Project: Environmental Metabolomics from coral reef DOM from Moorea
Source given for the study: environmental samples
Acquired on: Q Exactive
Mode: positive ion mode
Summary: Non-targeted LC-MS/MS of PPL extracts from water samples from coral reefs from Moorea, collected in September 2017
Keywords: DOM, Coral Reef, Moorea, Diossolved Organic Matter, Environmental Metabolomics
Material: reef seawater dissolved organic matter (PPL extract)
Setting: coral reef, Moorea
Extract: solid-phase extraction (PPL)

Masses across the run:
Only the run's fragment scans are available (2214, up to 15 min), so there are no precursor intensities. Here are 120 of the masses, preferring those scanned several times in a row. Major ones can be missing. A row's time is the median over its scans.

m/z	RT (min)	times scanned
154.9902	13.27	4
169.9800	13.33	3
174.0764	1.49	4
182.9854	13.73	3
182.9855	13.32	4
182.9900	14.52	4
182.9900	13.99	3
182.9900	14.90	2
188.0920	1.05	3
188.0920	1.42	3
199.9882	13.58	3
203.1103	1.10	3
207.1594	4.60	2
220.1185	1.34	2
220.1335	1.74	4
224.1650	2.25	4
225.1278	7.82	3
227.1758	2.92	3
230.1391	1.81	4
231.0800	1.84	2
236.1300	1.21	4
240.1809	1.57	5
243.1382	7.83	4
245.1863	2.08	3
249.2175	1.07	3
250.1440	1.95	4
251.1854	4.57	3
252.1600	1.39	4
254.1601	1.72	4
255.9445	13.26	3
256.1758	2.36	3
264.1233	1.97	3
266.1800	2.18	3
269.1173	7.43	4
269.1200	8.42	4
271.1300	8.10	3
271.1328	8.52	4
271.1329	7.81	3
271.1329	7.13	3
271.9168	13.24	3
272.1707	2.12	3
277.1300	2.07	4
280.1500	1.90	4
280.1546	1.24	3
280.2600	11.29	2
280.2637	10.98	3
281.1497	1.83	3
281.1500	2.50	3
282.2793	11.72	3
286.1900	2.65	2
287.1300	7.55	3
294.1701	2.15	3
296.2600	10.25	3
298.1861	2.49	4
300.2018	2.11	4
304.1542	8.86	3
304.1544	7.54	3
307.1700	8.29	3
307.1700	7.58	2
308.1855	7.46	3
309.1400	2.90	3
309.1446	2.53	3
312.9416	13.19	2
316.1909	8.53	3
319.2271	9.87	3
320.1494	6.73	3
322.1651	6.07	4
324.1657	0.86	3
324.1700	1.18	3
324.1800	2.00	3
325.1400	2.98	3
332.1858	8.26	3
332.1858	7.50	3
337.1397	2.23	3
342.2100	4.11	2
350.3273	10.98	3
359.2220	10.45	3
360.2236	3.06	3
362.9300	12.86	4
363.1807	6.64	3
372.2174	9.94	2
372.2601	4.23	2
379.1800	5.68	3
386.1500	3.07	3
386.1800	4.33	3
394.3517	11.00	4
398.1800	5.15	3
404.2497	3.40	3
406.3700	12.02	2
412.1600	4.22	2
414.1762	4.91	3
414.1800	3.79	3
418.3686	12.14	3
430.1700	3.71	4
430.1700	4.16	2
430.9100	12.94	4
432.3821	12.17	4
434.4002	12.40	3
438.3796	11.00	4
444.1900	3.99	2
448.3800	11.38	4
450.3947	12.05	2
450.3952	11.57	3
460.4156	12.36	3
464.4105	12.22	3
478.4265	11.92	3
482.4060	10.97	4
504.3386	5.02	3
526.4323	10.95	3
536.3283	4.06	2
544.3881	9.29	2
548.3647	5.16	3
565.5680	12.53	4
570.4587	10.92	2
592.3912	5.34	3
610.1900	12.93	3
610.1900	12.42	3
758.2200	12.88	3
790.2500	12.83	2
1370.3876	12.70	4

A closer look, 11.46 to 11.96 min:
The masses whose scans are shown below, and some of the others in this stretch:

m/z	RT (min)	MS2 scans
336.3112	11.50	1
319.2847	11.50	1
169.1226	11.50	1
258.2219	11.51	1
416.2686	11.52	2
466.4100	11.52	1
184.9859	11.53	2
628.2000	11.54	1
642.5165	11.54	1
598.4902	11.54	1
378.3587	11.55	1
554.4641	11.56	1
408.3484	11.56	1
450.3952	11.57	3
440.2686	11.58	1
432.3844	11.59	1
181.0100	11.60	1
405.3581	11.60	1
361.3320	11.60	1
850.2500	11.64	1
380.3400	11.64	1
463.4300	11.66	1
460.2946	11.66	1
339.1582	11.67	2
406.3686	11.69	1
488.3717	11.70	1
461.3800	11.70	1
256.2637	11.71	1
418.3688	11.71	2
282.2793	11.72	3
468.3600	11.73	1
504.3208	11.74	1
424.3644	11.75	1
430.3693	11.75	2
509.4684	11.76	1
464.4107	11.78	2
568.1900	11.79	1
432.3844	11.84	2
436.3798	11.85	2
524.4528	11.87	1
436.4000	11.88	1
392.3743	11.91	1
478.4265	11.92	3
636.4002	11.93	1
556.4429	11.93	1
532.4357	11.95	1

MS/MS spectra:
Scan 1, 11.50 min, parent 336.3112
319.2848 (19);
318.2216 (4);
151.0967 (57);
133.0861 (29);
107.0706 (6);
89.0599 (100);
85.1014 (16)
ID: [M+NH4]+ of C18H38O4; probably Triethylene Glycol Monododecyl Ether, CCCCCCCCCCCCOCCOCCOCCO or a near isomer. Class: Organooxygen compounds.
Peak formulas, by exact mass:
  319.2848 C18H39O4+ (loss of NH3)
  151.0967 C6H15O4+
  107.0706 C4H11O3+
  85.1014 C6H13+

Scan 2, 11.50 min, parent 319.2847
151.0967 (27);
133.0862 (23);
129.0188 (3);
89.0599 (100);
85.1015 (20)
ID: Comes out with scan 1, and the two masses fit one molecule, C18H38O4, as [M+NH4]+ there and [M+H]+ here. Level 3: C18H38O4 | [M+H]+ | Triethylene Glycol Monododecyl Ether or isomer | CCCCCCCCCCCCOCCOCCOCCO The spectrum does not place double bonds or branches.
Peak formulas, by exact mass:
  151.0967 C6H15O4+
  85.1015 C6H13+

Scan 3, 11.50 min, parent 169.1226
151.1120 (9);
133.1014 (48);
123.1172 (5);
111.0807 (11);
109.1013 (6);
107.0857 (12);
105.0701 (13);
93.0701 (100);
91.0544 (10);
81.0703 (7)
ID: The ion is C10H17O2+.
Peak formulas, by exact mass:
  151.1120 C10H15O+ (loss of H2O)
  133.1014 C10H13+ (loss of 2 H2O)
  123.1172 C9H15+ (loss of CH2O2)
  111.0807 C7H11O+ (loss of C3H6O)
  109.1013 C8H13+ (loss of C2H4O2)
  107.0857 C8H11+ (loss of C2H6O2)
  105.0701 C8H9+
  93.0701 C7H9+ (loss of C3H8O2)
  91.0544 C7H7+
  81.0703 C6H9+ (loss of C4H8O2)

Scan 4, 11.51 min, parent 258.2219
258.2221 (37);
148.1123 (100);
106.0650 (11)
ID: The ion is C18H28N+.
Peak formulas, by exact mass:
  258.2221 C18H28N+ (precursor)
  148.1123 C10H14N+
  106.0650 C7H8N+

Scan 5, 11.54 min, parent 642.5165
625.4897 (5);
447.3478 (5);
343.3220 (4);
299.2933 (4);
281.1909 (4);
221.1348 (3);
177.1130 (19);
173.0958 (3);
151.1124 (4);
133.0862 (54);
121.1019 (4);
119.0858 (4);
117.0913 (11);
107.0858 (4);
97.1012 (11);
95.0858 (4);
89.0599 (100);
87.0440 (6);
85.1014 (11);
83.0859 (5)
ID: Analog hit: Polidocanol | CCCCCCCCCCCCOCCOCCOCCOCCOCCOCCOCCOCCOCCO | [M+NH4]+ | delta +42.0470 | +C3H6. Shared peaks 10, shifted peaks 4. Ion C33H72NO10+, neutral C33H68O10. The link is tentative.
Peak formulas, by exact mass:
  625.4897 C33H69O10+ (loss of NH3)
  343.3220 C21H43O3+
  177.1130 C8H17O4+
  133.0862 C6H13O3+
  117.0913 C6H13O2+
  97.1012 C7H13+
  89.0599 C4H9O2+
  87.0440 C4H7O2+
  85.1014 C6H13+
  83.0859 C6H11+

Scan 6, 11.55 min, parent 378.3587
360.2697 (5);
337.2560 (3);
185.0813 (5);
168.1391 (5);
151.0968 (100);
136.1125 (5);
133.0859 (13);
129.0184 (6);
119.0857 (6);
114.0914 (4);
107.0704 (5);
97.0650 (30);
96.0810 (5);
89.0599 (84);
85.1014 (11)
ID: Likely formula C21H44O4 ([M+NH4]+, ion C21H48NO4+).
Structure candidates for C21H44O4 [M+NH4]+, most likely first:
  0.46 2-[2-(2-pentadecoxyethoxy)ethoxy]ethanol, CCCCCCCCCCCCCCCOCCOCCOCCO
  0.54 something else
Peak formulas, by exact mass:
  168.1391 C10H18NO+
  151.0968 C6H15O4+
  119.0857 C9H11+
  107.0704 C4H11O3+
  97.0650 C6H9O+
  85.1014 C6H13+

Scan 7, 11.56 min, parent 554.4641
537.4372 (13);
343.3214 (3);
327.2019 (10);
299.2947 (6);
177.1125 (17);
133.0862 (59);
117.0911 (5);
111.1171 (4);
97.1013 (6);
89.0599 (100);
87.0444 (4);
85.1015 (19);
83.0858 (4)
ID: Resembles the [M+NH4]+ spectrum of Polidocanol (CCCCCCCCCCCCOCCOCCOCCOCCOCCOCCOCCOCCOCCO, m/z 600.4681); the precursor differs by -CH2O2. (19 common, 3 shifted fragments) That gives C29H60O8 ([M+NH4]+). Treat the relationship as a lead only.
Peak formulas, by exact mass:
  537.4372 C29H61O8+ (loss of NH3)
  327.2019 C14H31O8+
  117.0911 C6H13O2+
  111.1171 C8H15+
  97.1013 C7H13+
  87.0444 C4H7O2+
  85.1015 C6H13+
  83.0858 C6H11+

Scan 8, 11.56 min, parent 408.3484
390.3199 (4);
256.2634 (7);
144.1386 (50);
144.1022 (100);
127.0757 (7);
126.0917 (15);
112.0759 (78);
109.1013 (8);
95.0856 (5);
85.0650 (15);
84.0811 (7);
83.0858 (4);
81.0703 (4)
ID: The ion is C25H46NO3+.
Peak formulas, by exact mass:
  256.2634 C16H34NO+
  144.1386 C8H18NO+
  144.1022 C7H14NO2+
  127.0757 C7H11O2+
  126.0917 C7H12NO+
  112.0759 C6H10NO+
  109.1013 C8H13+
  95.0856 C7H11+
  85.0650 C5H9O+
  84.0811 C5H10N+
  83.0858 C6H11+

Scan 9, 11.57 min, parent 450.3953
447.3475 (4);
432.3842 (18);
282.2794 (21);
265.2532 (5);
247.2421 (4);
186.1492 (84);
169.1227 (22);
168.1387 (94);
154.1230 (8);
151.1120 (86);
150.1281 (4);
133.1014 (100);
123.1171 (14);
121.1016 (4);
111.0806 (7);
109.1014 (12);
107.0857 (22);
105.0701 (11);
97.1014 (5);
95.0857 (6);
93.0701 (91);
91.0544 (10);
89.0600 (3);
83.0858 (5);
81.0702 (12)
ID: The ion is C28H52NO3+.
Peak formulas, by exact mass:
  432.3842 C28H50NO2+ (loss of H2O)
  282.2794 C18H36NO+
  265.2532 C18H33O+
  186.1492 C10H20NO2+
  169.1227 C10H17O2+
  168.1387 C10H18NO+
  154.1230 C9H16NO+
  151.1120 C10H15O+
  150.1281 C10H16N+
  133.1014 C10H13+
  123.1171 C9H15+
  121.1016 C9H13+
  111.0806 C7H11O+
  109.1014 C8H13+
  107.0857 C8H11+
  105.0701 C8H9+
  97.1014 C7H13+
  95.0857 C7H11+
  93.0701 C7H9+
  91.0544 C7H7+
  83.0858 C6H11+
  81.0702 C6H9+

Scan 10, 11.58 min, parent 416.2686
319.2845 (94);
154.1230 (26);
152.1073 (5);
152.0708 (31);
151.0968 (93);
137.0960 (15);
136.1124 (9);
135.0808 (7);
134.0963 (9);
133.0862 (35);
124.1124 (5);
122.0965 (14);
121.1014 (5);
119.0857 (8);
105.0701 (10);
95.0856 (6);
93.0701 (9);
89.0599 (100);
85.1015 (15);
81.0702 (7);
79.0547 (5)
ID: The ion is C18H42NO7S+. Class: Organic sulfuric acids and derivatives.
Peak formulas, by exact mass:
  319.2845 C18H39O4+ (loss of H3NO3S)
  154.1230 C9H16NO+
  152.1073 C9H14NO+
  152.0708 C8H10NO2+
  151.0968 C6H15O4+
  137.0960 C9H13O+
  135.0808 C9H11O+
  133.0862 C6H13O3+
  121.1014 C9H13+
  119.0857 C9H11+
  105.0701 C8H9+
  95.0856 C7H11+
  93.0701 C7H9+
  89.0599 C4H9O2+
  85.1015 C6H13+
  81.0702 C6H9+
  79.0547 C6H7+

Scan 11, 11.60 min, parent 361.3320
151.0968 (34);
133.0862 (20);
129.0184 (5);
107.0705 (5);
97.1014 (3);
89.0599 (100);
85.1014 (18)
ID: Appears at about the same time as scan 6, and the two masses fit one molecule, C21H44O4, as [M+NH4]+ there and [M+H]+ here. [M+H]+ of C21H44O4; probably 2-[2-(2-pentadecoxyethoxy)ethoxy]ethanol, CCCCCCCCCCCCCCCOCCOCCOCCO or a near isomer.
Peak formulas, by exact mass:
  151.0968 C6H15O4+
  107.0705 C4H11O3+
  85.1014 C6H13+

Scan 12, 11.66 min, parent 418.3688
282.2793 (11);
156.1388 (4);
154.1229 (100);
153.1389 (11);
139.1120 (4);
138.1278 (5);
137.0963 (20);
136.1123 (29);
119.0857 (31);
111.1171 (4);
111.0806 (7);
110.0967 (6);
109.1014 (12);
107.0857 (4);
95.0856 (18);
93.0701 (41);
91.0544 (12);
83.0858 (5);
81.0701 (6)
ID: Best ion formula, uncertain: C27H48NO2+.
Peak formulas, by exact mass:
  282.2793 C18H36NO+
  156.1388 C9H18NO+
  154.1229 C9H16NO+
  139.1120 C9H15O+
  138.1278 C9H16N+
  137.0963 C9H13O+
  136.1123 C9H14N+
  119.0857 C9H11+
  111.0806 C7H11O+
  110.0967 C7H12N+
  109.1014 C8H13+
  107.0857 C8H11+
  95.0856 C7H11+
  93.0701 C7H9+
  91.0544 C7H7+
  83.0858 C6H11+
  81.0701 C6H9+

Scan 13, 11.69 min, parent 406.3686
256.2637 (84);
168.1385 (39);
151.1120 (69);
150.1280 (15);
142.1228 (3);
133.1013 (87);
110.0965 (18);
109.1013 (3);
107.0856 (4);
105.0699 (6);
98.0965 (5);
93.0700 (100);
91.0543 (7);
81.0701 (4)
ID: The ion is C26H48NO2+.
Peak formulas, by exact mass:
  256.2637 C16H34NO+
  168.1385 C10H18NO+
  151.1120 C10H15O+
  150.1280 C10H16N+
  133.1013 C10H13+
  110.0965 C7H12N+
  105.0699 C8H9+
  98.0965 C6H12N+
  93.0700 C7H9+
  91.0543 C7H7+
  81.0701 C6H9+

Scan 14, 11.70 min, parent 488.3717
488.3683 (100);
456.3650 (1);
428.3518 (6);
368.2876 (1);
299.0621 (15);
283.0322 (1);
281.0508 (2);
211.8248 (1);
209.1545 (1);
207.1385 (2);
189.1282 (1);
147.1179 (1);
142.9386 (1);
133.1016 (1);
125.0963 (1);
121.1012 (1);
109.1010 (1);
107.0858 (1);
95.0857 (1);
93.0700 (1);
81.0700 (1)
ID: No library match. No formula scored well. Neutral losses: C2H4O2 to 428.3518. Small ions: 133.1016 C10H13+, 125.0963 C8H13O+, 107.0858 C8H11+, 95.0857 C7H11+, 93.0700 C7H9+.

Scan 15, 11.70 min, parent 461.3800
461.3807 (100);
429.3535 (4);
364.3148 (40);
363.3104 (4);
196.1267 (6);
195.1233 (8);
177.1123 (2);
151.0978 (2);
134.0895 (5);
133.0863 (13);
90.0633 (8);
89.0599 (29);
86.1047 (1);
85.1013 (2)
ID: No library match. No formula scored well. Neutral losses: CH4O to 429.3535. Small ions: 133.0863 C6H13O3+, 89.0599 C4H9O2+, 85.1013 C6H13+.

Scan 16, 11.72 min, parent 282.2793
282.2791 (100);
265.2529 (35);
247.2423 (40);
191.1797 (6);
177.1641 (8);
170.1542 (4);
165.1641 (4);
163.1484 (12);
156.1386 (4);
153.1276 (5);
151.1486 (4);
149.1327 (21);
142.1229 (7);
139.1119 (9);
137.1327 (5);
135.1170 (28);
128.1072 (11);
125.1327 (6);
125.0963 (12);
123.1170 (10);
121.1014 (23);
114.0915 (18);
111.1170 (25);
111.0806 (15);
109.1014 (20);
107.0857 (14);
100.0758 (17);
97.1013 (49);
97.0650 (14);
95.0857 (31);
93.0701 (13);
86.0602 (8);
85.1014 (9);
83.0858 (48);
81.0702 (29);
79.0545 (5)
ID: The ion is C18H36NO+. Class: Fatty Acyls.
Peak formulas, by exact mass:
  282.2791 C18H36NO+ (precursor)
  265.2529 C18H33O+ (loss of NH3)
  247.2423 C18H31+ (loss of H2O + NH3)
  170.1542 C10H20NO+
  165.1641 C12H21+
  156.1386 C9H18NO+
  153.1276 C10H17O+
  151.1486 C11H19+
  149.1327 C11H17+
  142.1229 C8H16NO+
  139.1119 C9H15O+
  137.1327 C10H17+
  135.1170 C10H15+
  128.1072 C7H14NO+
  125.1327 C9H17+
  125.0963 C8H13O+
  123.1170 C9H15+
  121.1014 C9H13+
  114.0915 C6H12NO+
  111.1170 C8H15+
  111.0806 C7H11O+
  109.1014 C8H13+
  107.0857 C8H11+
  100.0758 C5H10NO+
  97.1013 C7H13+
  97.0650 C6H9O+
  95.0857 C7H11+
  93.0701 C7H9+
  86.0602 C4H8NO+
  85.1014 C6H13+
  83.0858 C6H11+
  81.0702 C6H9+
  79.0545 C6H7+

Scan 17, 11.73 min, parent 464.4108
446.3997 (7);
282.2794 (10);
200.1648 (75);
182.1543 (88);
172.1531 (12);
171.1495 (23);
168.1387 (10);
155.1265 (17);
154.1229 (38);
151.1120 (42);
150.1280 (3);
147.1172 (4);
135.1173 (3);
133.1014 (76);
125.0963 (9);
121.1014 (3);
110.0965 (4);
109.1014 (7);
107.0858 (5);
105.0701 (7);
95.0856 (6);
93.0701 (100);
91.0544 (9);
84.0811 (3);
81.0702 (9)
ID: Likely formula C29H53NO3 ([M+H]+, ion C29H54NO3+).
Peak formulas, by exact mass:
  446.3997 C29H52NO2+ (loss of H2O)
  282.2794 C18H36NO+
  200.1648 C11H22NO2+
  182.1543 C11H20NO+
  168.1387 C10H18NO+
  154.1229 C9H16NO+
  151.1120 C10H15O+
  133.1014 C10H13+
  125.0963 C8H13O+
  109.1014 C8H13+
  107.0858 C8H11+
  105.0701 C8H9+
  95.0856 C7H11+
  93.0701 C7H9+
  91.0544 C7H7+
  81.0702 C6H9+

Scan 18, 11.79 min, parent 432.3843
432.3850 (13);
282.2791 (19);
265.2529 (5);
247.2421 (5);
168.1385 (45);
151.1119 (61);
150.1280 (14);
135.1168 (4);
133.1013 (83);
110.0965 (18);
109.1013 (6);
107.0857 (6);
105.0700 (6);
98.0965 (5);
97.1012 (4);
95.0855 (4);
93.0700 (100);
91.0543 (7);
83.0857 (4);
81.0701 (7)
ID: Likely formula C28H49NO2 ([M+H]+, ion C28H50NO2+).
Peak formulas, by exact mass:
  432.3850 C28H50NO2+ (precursor)
  282.2791 C18H36NO+
  265.2529 C18H33O+
  247.2421 C18H31+
  168.1385 C10H18NO+
  151.1119 C10H15O+
  150.1280 C10H16N+
  133.1013 C10H13+
  110.0965 C7H12N+
  109.1013 C8H13+
  107.0857 C8H11+
  105.0700 C8H9+
  98.0965 C6H12N+
  97.1012 C7H13+
  93.0700 C7H9+
  91.0543 C7H7+
  83.0857 C6H11+
  81.0701 C6H9+

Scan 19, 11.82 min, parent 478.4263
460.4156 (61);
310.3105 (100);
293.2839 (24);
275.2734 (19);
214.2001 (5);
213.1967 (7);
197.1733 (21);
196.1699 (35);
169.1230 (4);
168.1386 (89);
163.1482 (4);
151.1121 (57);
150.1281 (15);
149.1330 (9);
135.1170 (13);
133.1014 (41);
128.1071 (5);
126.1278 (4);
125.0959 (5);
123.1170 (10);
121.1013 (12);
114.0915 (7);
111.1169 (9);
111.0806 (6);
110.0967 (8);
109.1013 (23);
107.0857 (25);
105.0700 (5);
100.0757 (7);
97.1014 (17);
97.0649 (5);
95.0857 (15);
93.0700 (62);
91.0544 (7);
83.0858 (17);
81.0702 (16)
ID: Likely formula C30H55NO3 ([M+H]+, ion C30H56NO3+).
Peak formulas, by exact mass:
  460.4156 C30H54NO2+ (loss of H2O)
  310.3105 C20H40NO+
  293.2839 C20H37O+
  275.2734 C20H35+
  196.1699 C12H22NO+
  169.1230 C10H17O2+
  168.1386 C10H18NO+
  163.1482 C12H19+
  151.1121 C10H15O+
  150.1281 C10H16N+
  149.1330 C11H17+
  135.1170 C10H15+
  133.1014 C10H13+
  128.1071 C7H14NO+
  125.0959 C8H13O+
  123.1170 C9H15+
  121.1013 C9H13+
  114.0915 C6H12NO+
  111.1169 C8H15+
  111.0806 C7H11O+
  110.0967 C7H12N+
  109.1013 C8H13+
  107.0857 C8H11+
  105.0700 C8H9+
  100.0757 C5H10NO+
  97.1014 C7H13+
  97.0649 C6H9O+
  95.0857 C7H11+
  93.0700 C7H9+
  91.0544 C7H7+
  83.0858 C6H11+
  81.0702 C6H9+

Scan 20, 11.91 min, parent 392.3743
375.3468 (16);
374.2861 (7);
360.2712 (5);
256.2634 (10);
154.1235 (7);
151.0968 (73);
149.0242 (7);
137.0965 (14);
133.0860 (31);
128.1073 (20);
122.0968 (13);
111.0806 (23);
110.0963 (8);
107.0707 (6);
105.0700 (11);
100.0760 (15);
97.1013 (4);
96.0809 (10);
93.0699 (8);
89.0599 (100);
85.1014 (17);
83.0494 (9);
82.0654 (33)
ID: The ion is C22H50NO4+. Class: Organooxygen compounds.
Peak formulas, by exact mass:
  375.3468 C22H47O4+ (loss of NH3)
  154.1235 C9H16NO+
  151.0968 C6H15O4+
  137.0965 C9H13O+
  111.0806 C7H11O+
  107.0707 C4H11O3+
  105.0700 C8H9+
  97.1013 C7H13+
  93.0699 C7H9+
  85.1014 C6H13+
  83.0494 C5H7O+

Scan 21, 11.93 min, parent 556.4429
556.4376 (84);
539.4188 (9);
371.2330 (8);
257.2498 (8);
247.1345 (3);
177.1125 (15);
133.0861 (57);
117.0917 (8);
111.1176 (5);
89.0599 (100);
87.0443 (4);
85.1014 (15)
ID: Level 3: related to the [M+NH4]+ ion of Polidocanol, CCCCCCCCCCCCOCCOCCOCCOCCOCCOCCOCCOCCOCCO, with -C2H4O (-44.0262 Da). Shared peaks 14, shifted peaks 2. Likely C28H58O9, observed as [M+NH4]+. Treat the relationship as a lead only.
Peak formulas, by exact mass:
  556.4376 C28H62NO9+ (precursor)
  177.1125 C8H17O4+
  133.0861 C6H13O3+
  117.0917 C6H13O2+
  111.1176 C8H15+
  89.0599 C4H9O2+
  87.0443 C4H7O2+
  85.1014 C6H13+

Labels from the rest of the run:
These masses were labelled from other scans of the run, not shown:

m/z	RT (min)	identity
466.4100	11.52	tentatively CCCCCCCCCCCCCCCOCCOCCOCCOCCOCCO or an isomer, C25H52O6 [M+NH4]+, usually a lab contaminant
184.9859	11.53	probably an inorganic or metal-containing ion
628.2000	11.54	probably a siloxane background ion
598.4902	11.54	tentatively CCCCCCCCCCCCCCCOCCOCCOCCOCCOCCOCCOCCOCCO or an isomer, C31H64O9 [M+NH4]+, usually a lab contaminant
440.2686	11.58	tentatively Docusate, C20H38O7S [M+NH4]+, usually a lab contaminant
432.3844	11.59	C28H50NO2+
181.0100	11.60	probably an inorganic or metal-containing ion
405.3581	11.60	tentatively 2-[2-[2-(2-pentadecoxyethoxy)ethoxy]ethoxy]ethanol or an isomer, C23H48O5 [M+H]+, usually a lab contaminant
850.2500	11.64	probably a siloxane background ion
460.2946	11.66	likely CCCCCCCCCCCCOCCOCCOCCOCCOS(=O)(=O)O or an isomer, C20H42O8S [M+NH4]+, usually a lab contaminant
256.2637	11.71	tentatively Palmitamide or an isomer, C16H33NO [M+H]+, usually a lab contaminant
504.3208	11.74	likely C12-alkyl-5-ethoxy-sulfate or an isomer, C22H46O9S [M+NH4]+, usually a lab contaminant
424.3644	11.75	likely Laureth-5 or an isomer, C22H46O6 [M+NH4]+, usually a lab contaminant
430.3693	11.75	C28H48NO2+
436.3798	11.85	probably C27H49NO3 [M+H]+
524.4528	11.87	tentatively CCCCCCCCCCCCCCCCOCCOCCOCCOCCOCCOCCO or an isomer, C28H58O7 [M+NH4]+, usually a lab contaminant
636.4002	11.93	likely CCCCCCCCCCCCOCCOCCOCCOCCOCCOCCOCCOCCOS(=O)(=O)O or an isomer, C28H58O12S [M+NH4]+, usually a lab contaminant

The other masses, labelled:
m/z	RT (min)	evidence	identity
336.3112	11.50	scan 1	likely Triethylene Glycol Monododecyl Ether or an isomer, C18H38O4 [M+NH4]+, usually a lab contaminant
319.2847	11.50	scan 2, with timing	probably [M+H]+ of the molecule that gives 336.3112 (likely Triethylene Glycol Monododecyl Ether or an isomer), usually a lab contaminant
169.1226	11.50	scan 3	C10H17O2+
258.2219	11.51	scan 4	C18H28N+
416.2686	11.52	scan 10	C18H42NO7S+, in a PEG-type series, so probably a contaminant
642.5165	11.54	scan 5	probably C33H68O10 [M+NH4]+, in a PEG-type series, so probably a contaminant
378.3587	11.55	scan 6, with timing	probably [M+NH4]+ of the molecule that gives 361.3320 (likely 2-[2-(2-pentadecoxyethoxy)ethoxy]ethanol or an isomer), usually a lab contaminant
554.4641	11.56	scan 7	probably C29H60O8 [M+NH4]+, in a PEG-type series, so probably a contaminant
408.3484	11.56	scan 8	C25H46NO3+
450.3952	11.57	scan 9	C28H52NO3+
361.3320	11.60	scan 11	likely 2-[2-(2-pentadecoxyethoxy)ethoxy]ethanol or an isomer, C21H44O4 [M+H]+, usually a lab contaminant
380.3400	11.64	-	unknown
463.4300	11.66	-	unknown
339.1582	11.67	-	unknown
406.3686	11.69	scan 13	C26H48NO2+
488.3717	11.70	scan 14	unknown
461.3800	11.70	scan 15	unknown
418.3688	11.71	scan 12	tentatively C27H48NO2+
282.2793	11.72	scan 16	C18H36NO+
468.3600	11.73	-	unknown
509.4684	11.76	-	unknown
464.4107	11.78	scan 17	probably C29H53NO3 [M+H]+
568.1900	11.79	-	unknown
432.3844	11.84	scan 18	probably C28H49NO2 [M+H]+
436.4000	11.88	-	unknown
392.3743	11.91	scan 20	C22H50NO4+
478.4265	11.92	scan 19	probably C30H55NO3 [M+H]+
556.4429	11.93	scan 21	probably C28H58O9 [M+NH4]+
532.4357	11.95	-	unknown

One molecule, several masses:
- At 11.50 min, 2 masses probably come from one molecule, likely Triethylene Glycol Monododecyl Ether or an isomer (C18H38O4), usually a lab contaminant: 336.3112 [M+NH4]+ and 319.2847 [M+H]+.
- At 11.60 min, 2 masses probably come from one molecule, likely 2-[2-(2-pentadecoxyethoxy)ethoxy]ethanol or an isomer (C21H44O4), usually a lab contaminant: 361.3320 [M+H]+ and 378.3587 [M+NH4]+.